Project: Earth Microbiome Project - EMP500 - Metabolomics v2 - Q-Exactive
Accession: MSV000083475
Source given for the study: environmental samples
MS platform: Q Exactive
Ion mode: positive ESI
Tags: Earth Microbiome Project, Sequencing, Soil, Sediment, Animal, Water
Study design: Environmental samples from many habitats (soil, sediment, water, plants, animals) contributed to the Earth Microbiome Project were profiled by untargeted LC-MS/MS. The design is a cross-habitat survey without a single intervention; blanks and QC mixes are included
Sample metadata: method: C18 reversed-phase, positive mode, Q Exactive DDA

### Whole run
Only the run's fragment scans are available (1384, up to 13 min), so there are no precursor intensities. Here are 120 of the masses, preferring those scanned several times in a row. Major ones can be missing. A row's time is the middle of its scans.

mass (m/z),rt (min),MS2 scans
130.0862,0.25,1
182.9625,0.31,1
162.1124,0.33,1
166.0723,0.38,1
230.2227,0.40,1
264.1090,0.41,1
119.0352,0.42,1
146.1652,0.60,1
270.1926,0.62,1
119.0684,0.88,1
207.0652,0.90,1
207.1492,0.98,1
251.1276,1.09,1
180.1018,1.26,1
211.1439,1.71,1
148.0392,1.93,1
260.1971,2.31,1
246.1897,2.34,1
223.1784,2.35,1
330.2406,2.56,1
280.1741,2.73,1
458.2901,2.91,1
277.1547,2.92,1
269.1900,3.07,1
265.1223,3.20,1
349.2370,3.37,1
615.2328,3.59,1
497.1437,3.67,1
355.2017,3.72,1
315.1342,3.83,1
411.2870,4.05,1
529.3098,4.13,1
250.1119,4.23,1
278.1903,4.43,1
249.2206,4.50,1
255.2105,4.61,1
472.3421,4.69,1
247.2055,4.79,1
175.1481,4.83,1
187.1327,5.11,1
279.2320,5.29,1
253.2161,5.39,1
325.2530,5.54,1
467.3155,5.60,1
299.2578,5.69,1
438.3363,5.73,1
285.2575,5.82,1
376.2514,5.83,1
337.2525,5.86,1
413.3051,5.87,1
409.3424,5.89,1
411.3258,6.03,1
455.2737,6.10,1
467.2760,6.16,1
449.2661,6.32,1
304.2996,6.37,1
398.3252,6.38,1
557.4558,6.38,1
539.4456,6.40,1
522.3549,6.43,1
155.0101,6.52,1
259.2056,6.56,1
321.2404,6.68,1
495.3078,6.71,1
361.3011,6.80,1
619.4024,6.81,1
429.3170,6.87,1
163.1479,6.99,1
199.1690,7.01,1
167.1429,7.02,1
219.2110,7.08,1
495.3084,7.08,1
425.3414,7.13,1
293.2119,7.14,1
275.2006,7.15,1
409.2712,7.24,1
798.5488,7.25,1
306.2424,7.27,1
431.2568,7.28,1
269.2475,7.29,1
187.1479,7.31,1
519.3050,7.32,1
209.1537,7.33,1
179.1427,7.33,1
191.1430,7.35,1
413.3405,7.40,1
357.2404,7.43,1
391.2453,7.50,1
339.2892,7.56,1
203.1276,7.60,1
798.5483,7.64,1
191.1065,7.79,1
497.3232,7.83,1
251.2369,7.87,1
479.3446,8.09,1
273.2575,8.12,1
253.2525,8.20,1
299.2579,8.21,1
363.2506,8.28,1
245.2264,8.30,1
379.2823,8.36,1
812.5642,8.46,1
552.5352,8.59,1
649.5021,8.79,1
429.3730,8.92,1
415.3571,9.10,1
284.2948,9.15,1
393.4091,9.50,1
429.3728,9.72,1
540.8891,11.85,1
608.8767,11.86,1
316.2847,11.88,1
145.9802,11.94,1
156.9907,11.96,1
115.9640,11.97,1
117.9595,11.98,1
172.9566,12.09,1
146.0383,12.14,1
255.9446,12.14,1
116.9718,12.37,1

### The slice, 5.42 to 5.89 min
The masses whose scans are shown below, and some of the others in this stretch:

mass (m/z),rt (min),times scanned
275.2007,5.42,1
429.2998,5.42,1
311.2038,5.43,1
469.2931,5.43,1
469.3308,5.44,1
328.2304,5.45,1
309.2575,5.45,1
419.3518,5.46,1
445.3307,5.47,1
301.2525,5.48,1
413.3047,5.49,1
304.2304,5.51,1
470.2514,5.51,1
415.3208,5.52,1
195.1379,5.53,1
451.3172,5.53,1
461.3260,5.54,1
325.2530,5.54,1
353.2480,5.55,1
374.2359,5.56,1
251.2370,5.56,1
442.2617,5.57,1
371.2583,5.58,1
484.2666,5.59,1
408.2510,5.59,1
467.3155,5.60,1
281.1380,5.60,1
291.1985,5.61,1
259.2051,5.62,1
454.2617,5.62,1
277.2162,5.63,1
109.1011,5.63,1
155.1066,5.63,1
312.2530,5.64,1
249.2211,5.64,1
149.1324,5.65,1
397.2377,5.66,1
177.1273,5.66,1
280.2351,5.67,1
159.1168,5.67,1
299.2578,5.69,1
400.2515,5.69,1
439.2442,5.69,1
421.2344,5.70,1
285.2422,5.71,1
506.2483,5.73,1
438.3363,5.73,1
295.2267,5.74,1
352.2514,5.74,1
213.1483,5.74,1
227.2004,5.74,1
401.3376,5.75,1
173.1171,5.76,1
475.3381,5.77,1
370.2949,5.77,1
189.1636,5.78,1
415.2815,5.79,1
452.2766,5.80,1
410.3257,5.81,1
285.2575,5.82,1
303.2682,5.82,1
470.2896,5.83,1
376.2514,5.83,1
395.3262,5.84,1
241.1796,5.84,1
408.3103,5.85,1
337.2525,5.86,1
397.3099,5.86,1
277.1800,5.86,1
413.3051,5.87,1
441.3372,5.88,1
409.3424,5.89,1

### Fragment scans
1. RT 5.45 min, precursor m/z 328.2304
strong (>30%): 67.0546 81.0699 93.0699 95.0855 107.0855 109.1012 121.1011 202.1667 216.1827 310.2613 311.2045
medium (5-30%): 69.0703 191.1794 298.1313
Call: The ion is C18H34NO2S+. A better scan would help confirm this.
Peaks: 311.2045 C18H31O2S+ (loss of NH3); 191.1794 C14H23+; 109.1012 C8H13+; 107.0855 C8H11+; 95.0855 C7H11+; 93.0699 C7H9+; 81.0699 C6H9+; 69.0703 C5H9+; 67.0546 C5H7+

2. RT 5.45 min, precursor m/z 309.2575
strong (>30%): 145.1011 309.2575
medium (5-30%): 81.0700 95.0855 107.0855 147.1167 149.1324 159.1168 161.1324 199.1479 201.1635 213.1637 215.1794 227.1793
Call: Best ion formula, uncertain: C23H33+. The call may need more than this one scan.
Peaks: 309.2575 C23H33+ precursor; 227.1793 C17H23+ (loss of C6H10); 215.1794 C16H23+ (loss of C7H10); 213.1637 C16H21+ (loss of C7H12); 201.1635 C15H21+; 199.1479 C15H19+; 161.1324 C12H17+; 159.1168 C12H15+; 149.1324 C11H17+; 147.1167 C11H15+; 145.1011 C11H13+; 107.0855 C8H11+; 95.0855 C7H11+; 81.0700 C6H9+

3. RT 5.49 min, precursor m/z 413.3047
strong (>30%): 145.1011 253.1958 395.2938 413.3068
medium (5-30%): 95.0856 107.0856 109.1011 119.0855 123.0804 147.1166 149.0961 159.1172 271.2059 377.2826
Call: Likely formula C27H44O5 ([M+H-2H2O]+, ion C27H41O3+). Class: Steroids and steroid derivatives.
Peaks: 413.3068 C27H41O3+ precursor; 395.2938 C27H39O2+ (loss of H2O); 271.2059 C19H27O+; 253.1958 C19H25+; 159.1172 C12H15+; 149.0961 C10H13O+; 147.1166 C11H15+; 145.1011 C11H13+; 123.0804 C8H11O+; 119.0855 C9H11+; 109.1011 C8H13+; 107.0856 C8H11+; 95.0856 C7H11+

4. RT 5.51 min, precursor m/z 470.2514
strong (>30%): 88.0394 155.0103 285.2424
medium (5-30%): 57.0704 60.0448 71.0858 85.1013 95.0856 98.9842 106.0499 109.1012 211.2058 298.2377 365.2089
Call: A weak lead: LPS 14:0, C20H40NO9P, [M+H]+.
Peaks: 365.2089 C17H34O6P+; 298.2377 C17H32NO3+; 285.2424 C17H33O3+; 211.2058 C14H27O+; 155.0103 C3H8O5P+; 109.1012 C8H13+; 106.0499 C3H8NO3+; 98.9842 H4O4P+; 95.0856 C7H11+; 88.0394 C3H6NO2+; 85.1013 C6H13+; 71.0858 C5H11+; 60.0448 C2H6NO+; 57.0704 C4H9+

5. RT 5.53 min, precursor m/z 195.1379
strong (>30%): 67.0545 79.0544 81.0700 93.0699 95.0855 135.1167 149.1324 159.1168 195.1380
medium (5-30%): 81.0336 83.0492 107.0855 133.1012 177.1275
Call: The ion is C12H19O2+.
Peaks: 195.1380 C12H19O2+ precursor; 177.1275 C12H17O+ (loss of H2O); 159.1168 C12H15+ (loss of 2 H2O); 149.1324 C11H17+ (loss of CH2O2); 133.1012 C10H13+ (loss of C2H6O2); 107.0855 C8H11+ (loss of C4H8O2); 95.0855 C7H11+; 93.0699 C7H9+; 83.0492 C5H7O+; 81.0700 C6H9+; 81.0336 C5H5O+; 79.0544 C6H7+; 67.0545 C5H7+

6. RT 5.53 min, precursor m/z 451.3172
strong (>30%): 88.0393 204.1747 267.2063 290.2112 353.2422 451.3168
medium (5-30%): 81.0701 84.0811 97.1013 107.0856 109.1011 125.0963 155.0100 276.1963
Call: Likely formula C25H42N2O5 ([M+H]+, ion C25H43N2O5+).
Peaks: 451.3168 C25H43N2O5+ precursor; 290.2112 C18H28NO2+; 276.1963 C17H26NO2+; 267.2063 C15H27N2O2+; 204.1747 C14H22N+; 125.0963 C8H13O+; 109.1011 C8H13+; 107.0856 C8H11+; 97.1013 C7H13+; 88.0393 C3H6NO2+; 84.0811 C5H10N+; 81.0701 C6H9+

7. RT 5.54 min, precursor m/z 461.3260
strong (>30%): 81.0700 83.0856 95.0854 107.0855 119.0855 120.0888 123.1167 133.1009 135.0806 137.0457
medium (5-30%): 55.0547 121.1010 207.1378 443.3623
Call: Best ion formula, uncertain: C28H45O5+.
Peaks: 207.1378 C13H19O2+; 135.0806 C9H11O+; 133.1009 C10H13+; 123.1167 C9H15+; 119.0855 C9H11+; 107.0855 C8H11+; 95.0854 C7H11+; 83.0856 C6H11+; 81.0700 C6H9+; 55.0547 C4H7+

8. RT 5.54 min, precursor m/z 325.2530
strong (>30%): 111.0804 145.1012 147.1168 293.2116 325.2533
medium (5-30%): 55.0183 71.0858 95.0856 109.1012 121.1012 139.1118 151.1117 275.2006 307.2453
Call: Best ion formula, uncertain: C23H33O+. A better scan would help confirm this.
Peaks: 325.2533 C23H33O+ precursor; 151.1117 C10H15O+; 147.1168 C11H15+; 145.1012 C11H13+; 139.1118 C9H15O+; 111.0804 C7H11O+; 109.1012 C8H13+; 95.0856 C7H11+; 71.0858 C5H11+; 55.0183 C3H3O+

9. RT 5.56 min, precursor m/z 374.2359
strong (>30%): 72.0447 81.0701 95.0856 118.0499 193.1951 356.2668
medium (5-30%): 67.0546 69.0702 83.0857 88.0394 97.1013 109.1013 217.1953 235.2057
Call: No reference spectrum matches. No formula scored well. Small ions: 118.0499 C4H8NO3+, 109.1013 C8H13+, 97.1013 C7H13+, 95.0856 C7H11+, 88.0394 C3H6NO2+, 83.0857 C6H11+, 81.0701 C6H9+, 72.0447 C3H6NO+, 69.0702 C5H9+, 67.0546 C5H7+.

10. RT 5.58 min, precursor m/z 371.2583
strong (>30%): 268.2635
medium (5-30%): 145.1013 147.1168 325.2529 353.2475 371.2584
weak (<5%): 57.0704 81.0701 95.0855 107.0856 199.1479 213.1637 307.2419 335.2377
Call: Best ion formula, uncertain: C24H35O3+. A better scan would help confirm this. Some main peaks are unassigned, so the spectrum may be mixed.

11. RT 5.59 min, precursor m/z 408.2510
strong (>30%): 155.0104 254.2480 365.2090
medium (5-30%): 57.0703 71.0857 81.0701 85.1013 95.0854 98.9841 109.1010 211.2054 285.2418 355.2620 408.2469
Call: Best ion formula, uncertain: C19H39NO6P+. A better scan would help confirm this.
Peaks: 408.2469 C19H39NO6P+ precursor; 365.2090 C17H34O6P+ (loss of C2H5N); 285.2418 C17H33O3+; 254.2480 C16H32NO+; 211.2054 C14H27O+; 155.0104 C3H8O5P+; 109.1010 C8H13+; 98.9841 H4O4P+; 95.0854 C7H11+; 85.1013 C6H13+; 81.0701 C6H9+; 71.0857 C5H11+; 57.0703 C4H9+

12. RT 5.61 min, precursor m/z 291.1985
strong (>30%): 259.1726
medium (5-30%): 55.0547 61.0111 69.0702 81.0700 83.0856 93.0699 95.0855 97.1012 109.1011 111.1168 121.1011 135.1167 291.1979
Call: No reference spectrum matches. Tentative formulas, best first: C15H31O3S+, score 0.36. Neutral losses: CH4O to 259.1726. Small ions: 111.1168 C8H15+, 97.1012 C7H13+, 83.0856 C6H11+, 81.0700 C6H9+, 69.0702 C5H9+.

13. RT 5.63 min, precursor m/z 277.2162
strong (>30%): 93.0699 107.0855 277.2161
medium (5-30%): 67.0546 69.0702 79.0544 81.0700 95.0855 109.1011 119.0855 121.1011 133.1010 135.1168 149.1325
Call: The ion is C18H29O2+.
Peaks: 277.2161 C18H29O2+ precursor; 149.1325 C11H17+; 133.1010 C10H13+; 119.0855 C9H11+; 109.1011 C8H13+; 107.0855 C8H11+; 95.0855 C7H11+; 93.0699 C7H9+; 81.0700 C6H9+; 79.0544 C6H7+; 69.0702 C5H9+; 67.0546 C5H7+

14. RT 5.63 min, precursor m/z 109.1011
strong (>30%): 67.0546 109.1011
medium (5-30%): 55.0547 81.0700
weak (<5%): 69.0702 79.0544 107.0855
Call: The ion is C8H13+.
Peaks: 109.1011 C8H13+ precursor; 81.0700 C6H9+ (loss of C2H4); 67.0546 C5H7+ (loss of C3H6); 55.0547 C4H7+ (loss of C4H6)

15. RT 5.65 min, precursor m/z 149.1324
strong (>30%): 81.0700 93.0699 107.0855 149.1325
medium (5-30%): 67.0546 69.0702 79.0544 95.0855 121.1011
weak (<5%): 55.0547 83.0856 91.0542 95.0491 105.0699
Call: The ion is C11H17+.
Peaks: 149.1325 C11H17+ precursor; 107.0855 C8H11+ (loss of C3H6); 95.0855 C7H11+ (loss of C4H6); 93.0699 C7H9+ (loss of C4H8); 91.0542 C7H7+ (loss of C4H10); 83.0856 C6H11+ (loss of C5H6); 81.0700 C6H9+ (loss of C5H8); 79.0544 C6H7+ (loss of C5H10); 69.0702 C5H9+ (loss of C6H8); 67.0546 C5H7+ (loss of C6H10); 55.0547 C4H7+ (loss of C7H10)

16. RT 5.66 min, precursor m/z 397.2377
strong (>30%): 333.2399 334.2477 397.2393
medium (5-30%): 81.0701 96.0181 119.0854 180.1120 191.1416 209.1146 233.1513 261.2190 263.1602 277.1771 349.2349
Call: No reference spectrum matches. No formula scored well. Small ions: 119.0854 C9H11+, 81.0701 C6H9+.

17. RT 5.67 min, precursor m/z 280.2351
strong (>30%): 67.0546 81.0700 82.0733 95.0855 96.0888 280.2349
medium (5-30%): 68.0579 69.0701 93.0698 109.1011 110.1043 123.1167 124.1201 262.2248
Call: The ion is C18H31O2+. Class: Fatty Acyls. The selected precursor is its M+1 isotope peak.

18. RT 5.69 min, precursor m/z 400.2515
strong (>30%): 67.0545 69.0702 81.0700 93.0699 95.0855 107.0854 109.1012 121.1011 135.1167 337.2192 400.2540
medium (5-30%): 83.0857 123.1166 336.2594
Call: Likely formula C21H37NO4S ([M+H]+, ion C21H38NO4S+).
Peaks: 400.2540 C21H38NO4S+ precursor; 337.2192 C20H33O2S+ (loss of CH5NO2); 123.1166 C9H15+; 109.1012 C8H13+; 107.0854 C8H11+; 95.0855 C7H11+; 93.0699 C7H9+; 83.0857 C6H11+; 81.0700 C6H9+; 69.0702 C5H9+; 67.0545 C5H7+

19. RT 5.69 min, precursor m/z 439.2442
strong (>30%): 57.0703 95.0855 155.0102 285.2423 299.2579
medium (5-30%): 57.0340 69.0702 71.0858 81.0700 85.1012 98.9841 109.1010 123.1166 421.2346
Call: Best ion formula, uncertain: C20H40O8P+. A better scan would help confirm this.
Peaks: 421.2346 C20H38O7P+ (loss of H2O); 299.2579 C18H35O3+; 285.2423 C17H33O3+; 155.0102 C3H8O5P+; 123.1166 C9H15+; 109.1010 C8H13+; 98.9841 H4O4P+; 95.0855 C7H11+; 85.1012 C6H13+; 81.0700 C6H9+; 71.0858 C5H11+; 69.0702 C5H9+; 57.0703 C4H9+; 57.0340 C3H5O+

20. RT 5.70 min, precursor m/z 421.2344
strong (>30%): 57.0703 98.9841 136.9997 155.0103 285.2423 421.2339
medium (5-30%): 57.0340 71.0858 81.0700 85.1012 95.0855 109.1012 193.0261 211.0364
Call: Probably LPG 14:0, C20H41O9P, as [M+H-2H2O]+.
Peaks: 421.2339 C20H38O7P+ precursor; 285.2423 C17H33O3+; 211.0364 C6H12O6P+; 193.0261 C6H10O5P+; 155.0103 C3H8O5P+; 136.9997 C3H6O4P+; 109.1012 C8H13+; 98.9841 H4O4P+; 95.0855 C7H11+; 85.1012 C6H13+; 81.0700 C6H9+; 71.0858 C5H11+; 57.0703 C4H9+; 57.0340 C3H5O+

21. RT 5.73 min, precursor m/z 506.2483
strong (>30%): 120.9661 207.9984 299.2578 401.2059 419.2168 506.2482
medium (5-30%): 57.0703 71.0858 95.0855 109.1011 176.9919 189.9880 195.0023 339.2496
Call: A weak lead: LPS 15:0, C21H42NO9P, [M+Na]+.
Peaks: 506.2482 C21H42NNaO9P+ precursor; 419.2168 C18H37NaO7P+ (loss of C3H5NO2); 401.2059 C18H35NaO6P+; 339.2496 C18H36NaO4+; 299.2578 C18H35O3+; 207.9984 C3H8NNaO6P+; 195.0023 C3H9NaO6P+; 189.9880 C3H6NNaO5P+; 176.9919 C3H7NaO5P+; 109.1011 C8H13+; 95.0855 C7H11+; 71.0858 C5H11+; 57.0703 C4H9+

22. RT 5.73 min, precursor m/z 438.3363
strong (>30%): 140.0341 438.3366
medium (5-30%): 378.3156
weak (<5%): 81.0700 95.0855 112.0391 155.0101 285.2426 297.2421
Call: Best ion formula, uncertain: C29H44NO2+. Another ion of the same compound would help confirm this.

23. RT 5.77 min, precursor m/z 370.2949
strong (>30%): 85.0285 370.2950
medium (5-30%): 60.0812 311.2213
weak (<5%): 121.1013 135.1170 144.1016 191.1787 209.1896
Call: Likely formula C21H40NO4 ([M]+, ion C21H40NO4+). Class: Fatty Acyls.
Peaks: 370.2950 C21H40NO4+ precursor; 311.2213 C18H31O4+ (loss of C3H9N); 85.0285 C4H5O2+; 60.0812 C3H10N+

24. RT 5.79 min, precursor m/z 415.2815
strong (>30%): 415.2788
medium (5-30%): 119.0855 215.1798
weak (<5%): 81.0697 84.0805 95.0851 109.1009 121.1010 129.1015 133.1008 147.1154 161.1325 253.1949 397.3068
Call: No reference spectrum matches. No formula scored well. Small ions: 161.1325 C12H17+, 133.1008 C10H13+, 119.0855 C9H11+, 109.1009 C8H13+, 95.0851 C7H11+, 84.0805 C5H10N+, 81.0697 C6H9+.

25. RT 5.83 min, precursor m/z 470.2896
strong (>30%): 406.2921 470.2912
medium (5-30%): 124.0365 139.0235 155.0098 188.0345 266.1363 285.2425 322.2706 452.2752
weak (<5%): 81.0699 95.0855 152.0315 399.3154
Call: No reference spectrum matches. No formula scored well. Small ions: 95.0855 C7H11+, 81.0699 C6H9+.

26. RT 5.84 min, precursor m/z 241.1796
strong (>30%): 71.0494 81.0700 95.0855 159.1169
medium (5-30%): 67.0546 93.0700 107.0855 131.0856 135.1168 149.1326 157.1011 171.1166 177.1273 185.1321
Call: Likely formula C14H24O3 ([M+H]+, ion C14H25O3+).
Ranked candidates for C14H24O3 [M+H]+: methyl 12-methoxydodeca-9,11-dienoate, COC=CC=CCCCCCCCC(=O)OC 0.21; not listed 0.79
Peaks: 177.1273 C12H17O+; 171.1166 C13H15+; 159.1169 C12H15+; 157.1011 C12H13+; 149.1326 C11H17+ (loss of C3H8O3); 131.0856 C10H11+; 107.0855 C8H11+; 95.0855 C7H11+; 93.0700 C7H9+; 81.0700 C6H9+; 71.0494 C4H7O+; 67.0546 C5H7+

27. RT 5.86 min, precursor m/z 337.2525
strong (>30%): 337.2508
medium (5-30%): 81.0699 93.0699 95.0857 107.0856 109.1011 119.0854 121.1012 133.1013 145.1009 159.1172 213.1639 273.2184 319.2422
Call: Best ion formula, uncertain: C24H33O+.
Peaks: 337.2508 C24H33O+ precursor; 319.2422 C24H31+ (loss of H2O); 213.1639 C16H21+; 159.1172 C12H15+; 145.1009 C11H13+; 133.1013 C10H13+; 119.0854 C9H11+; 109.1011 C8H13+; 107.0856 C8H11+; 95.0857 C7H11+; 93.0699 C7H9+; 81.0699 C6H9+

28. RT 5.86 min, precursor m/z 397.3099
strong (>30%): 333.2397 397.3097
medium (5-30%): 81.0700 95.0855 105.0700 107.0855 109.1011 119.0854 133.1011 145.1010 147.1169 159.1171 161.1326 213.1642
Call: The ion is C27H41O2+. Class: Steroids and steroid derivatives.
Ranked candidates for C27H44O4 [M+H-2H2O]+: 3beta,7alpha-Dihydroxy-5-cholestenoate, CC(CCCC(C)C1CCC2C3C(O)C=C4CC(O)CCC4(C)C3CCC12C)C(=O)O 0.12; not listed 0.88
Peaks: 397.3097 C27H41O2+ precursor; 213.1642 C16H21+; 161.1326 C12H17+; 159.1171 C12H15+; 147.1169 C11H15+; 145.1010 C11H13+; 133.1011 C10H13+; 119.0854 C9H11+; 109.1011 C8H13+; 107.0855 C8H11+; 105.0700 C8H9+; 95.0855 C7H11+; 81.0700 C6H9+

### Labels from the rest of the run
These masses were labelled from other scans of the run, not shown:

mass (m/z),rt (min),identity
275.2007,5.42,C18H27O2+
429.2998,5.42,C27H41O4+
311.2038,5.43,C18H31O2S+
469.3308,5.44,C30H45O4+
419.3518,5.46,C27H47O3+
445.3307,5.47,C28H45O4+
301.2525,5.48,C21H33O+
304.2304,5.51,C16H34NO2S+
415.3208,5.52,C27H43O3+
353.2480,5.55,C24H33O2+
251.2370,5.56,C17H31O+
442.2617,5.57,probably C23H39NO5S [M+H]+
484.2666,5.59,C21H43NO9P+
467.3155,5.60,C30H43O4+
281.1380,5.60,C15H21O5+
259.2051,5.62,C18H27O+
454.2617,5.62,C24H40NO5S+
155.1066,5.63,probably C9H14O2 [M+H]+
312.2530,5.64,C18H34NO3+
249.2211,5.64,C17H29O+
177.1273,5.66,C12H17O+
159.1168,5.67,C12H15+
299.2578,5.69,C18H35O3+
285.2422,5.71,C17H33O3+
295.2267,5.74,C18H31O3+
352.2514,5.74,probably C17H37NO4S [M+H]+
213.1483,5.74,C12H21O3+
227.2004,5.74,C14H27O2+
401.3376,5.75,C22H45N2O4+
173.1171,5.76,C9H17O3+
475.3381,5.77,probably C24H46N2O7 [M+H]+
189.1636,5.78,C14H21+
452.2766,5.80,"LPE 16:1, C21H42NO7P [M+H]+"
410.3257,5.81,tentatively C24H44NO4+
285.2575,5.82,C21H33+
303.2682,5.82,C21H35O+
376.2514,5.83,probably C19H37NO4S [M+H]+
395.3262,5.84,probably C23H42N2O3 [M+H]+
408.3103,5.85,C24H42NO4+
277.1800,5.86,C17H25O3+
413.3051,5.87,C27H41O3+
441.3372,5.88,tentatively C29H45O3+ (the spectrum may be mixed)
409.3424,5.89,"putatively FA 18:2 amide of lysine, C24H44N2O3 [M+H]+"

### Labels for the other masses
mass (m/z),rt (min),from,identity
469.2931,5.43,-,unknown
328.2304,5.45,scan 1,probably C18H34NO2S+
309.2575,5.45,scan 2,tentatively C23H33+
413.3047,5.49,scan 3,probably C27H44O5 [M+H-2H2O]+
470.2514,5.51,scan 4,"tentatively LPS 14:0, C20H40NO9P [M+H]+"
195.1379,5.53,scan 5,C12H19O2+
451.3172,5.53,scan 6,probably C25H42N2O5 [M+H]+
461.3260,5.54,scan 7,tentatively C28H45O5+
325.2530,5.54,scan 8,tentatively C23H33O+
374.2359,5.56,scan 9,unknown
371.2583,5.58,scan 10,tentatively C24H35O3+ (the spectrum may be mixed)
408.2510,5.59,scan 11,tentatively C19H39NO6P+
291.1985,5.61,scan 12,unknown
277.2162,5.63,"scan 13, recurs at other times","C18H29O2+ (perhaps background, or a peak's tail)"
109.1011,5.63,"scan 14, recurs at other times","C8H13+ (perhaps background, or a peak's tail)"
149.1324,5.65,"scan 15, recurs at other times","C11H17+ (perhaps background, or a peak's tail)"
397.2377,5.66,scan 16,unknown
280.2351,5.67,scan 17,perhaps an isotope peak of C18H31O2+
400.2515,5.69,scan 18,probably C21H37NO4S [M+H]+
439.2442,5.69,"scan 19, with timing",probably [M+H-H2O]+ of the molecule that gives 421.2344 (likely LPG 14:0)
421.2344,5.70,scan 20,"likely LPG 14:0, C20H41O9P [M+H-2H2O]+"
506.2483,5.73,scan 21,"tentatively LPS 15:0, C21H42NO9P [M+Na]+"
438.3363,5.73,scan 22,tentatively C29H44NO2+
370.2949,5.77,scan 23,probably C21H40NO4 [M]+
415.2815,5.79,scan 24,unknown
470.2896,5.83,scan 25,unknown
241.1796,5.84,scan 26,probably C14H24O3 [M+H]+
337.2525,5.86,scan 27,tentatively C24H33O+
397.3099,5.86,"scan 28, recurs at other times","C27H41O2+ (perhaps background, or a peak's tail)"

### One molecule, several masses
- At 5.70 min, 2 masses probably come from one molecule, likely LPG 14:0 (C20H41O9P): 421.2344 [M+H-2H2O]+ and 439.2442 [M+H-H2O]+.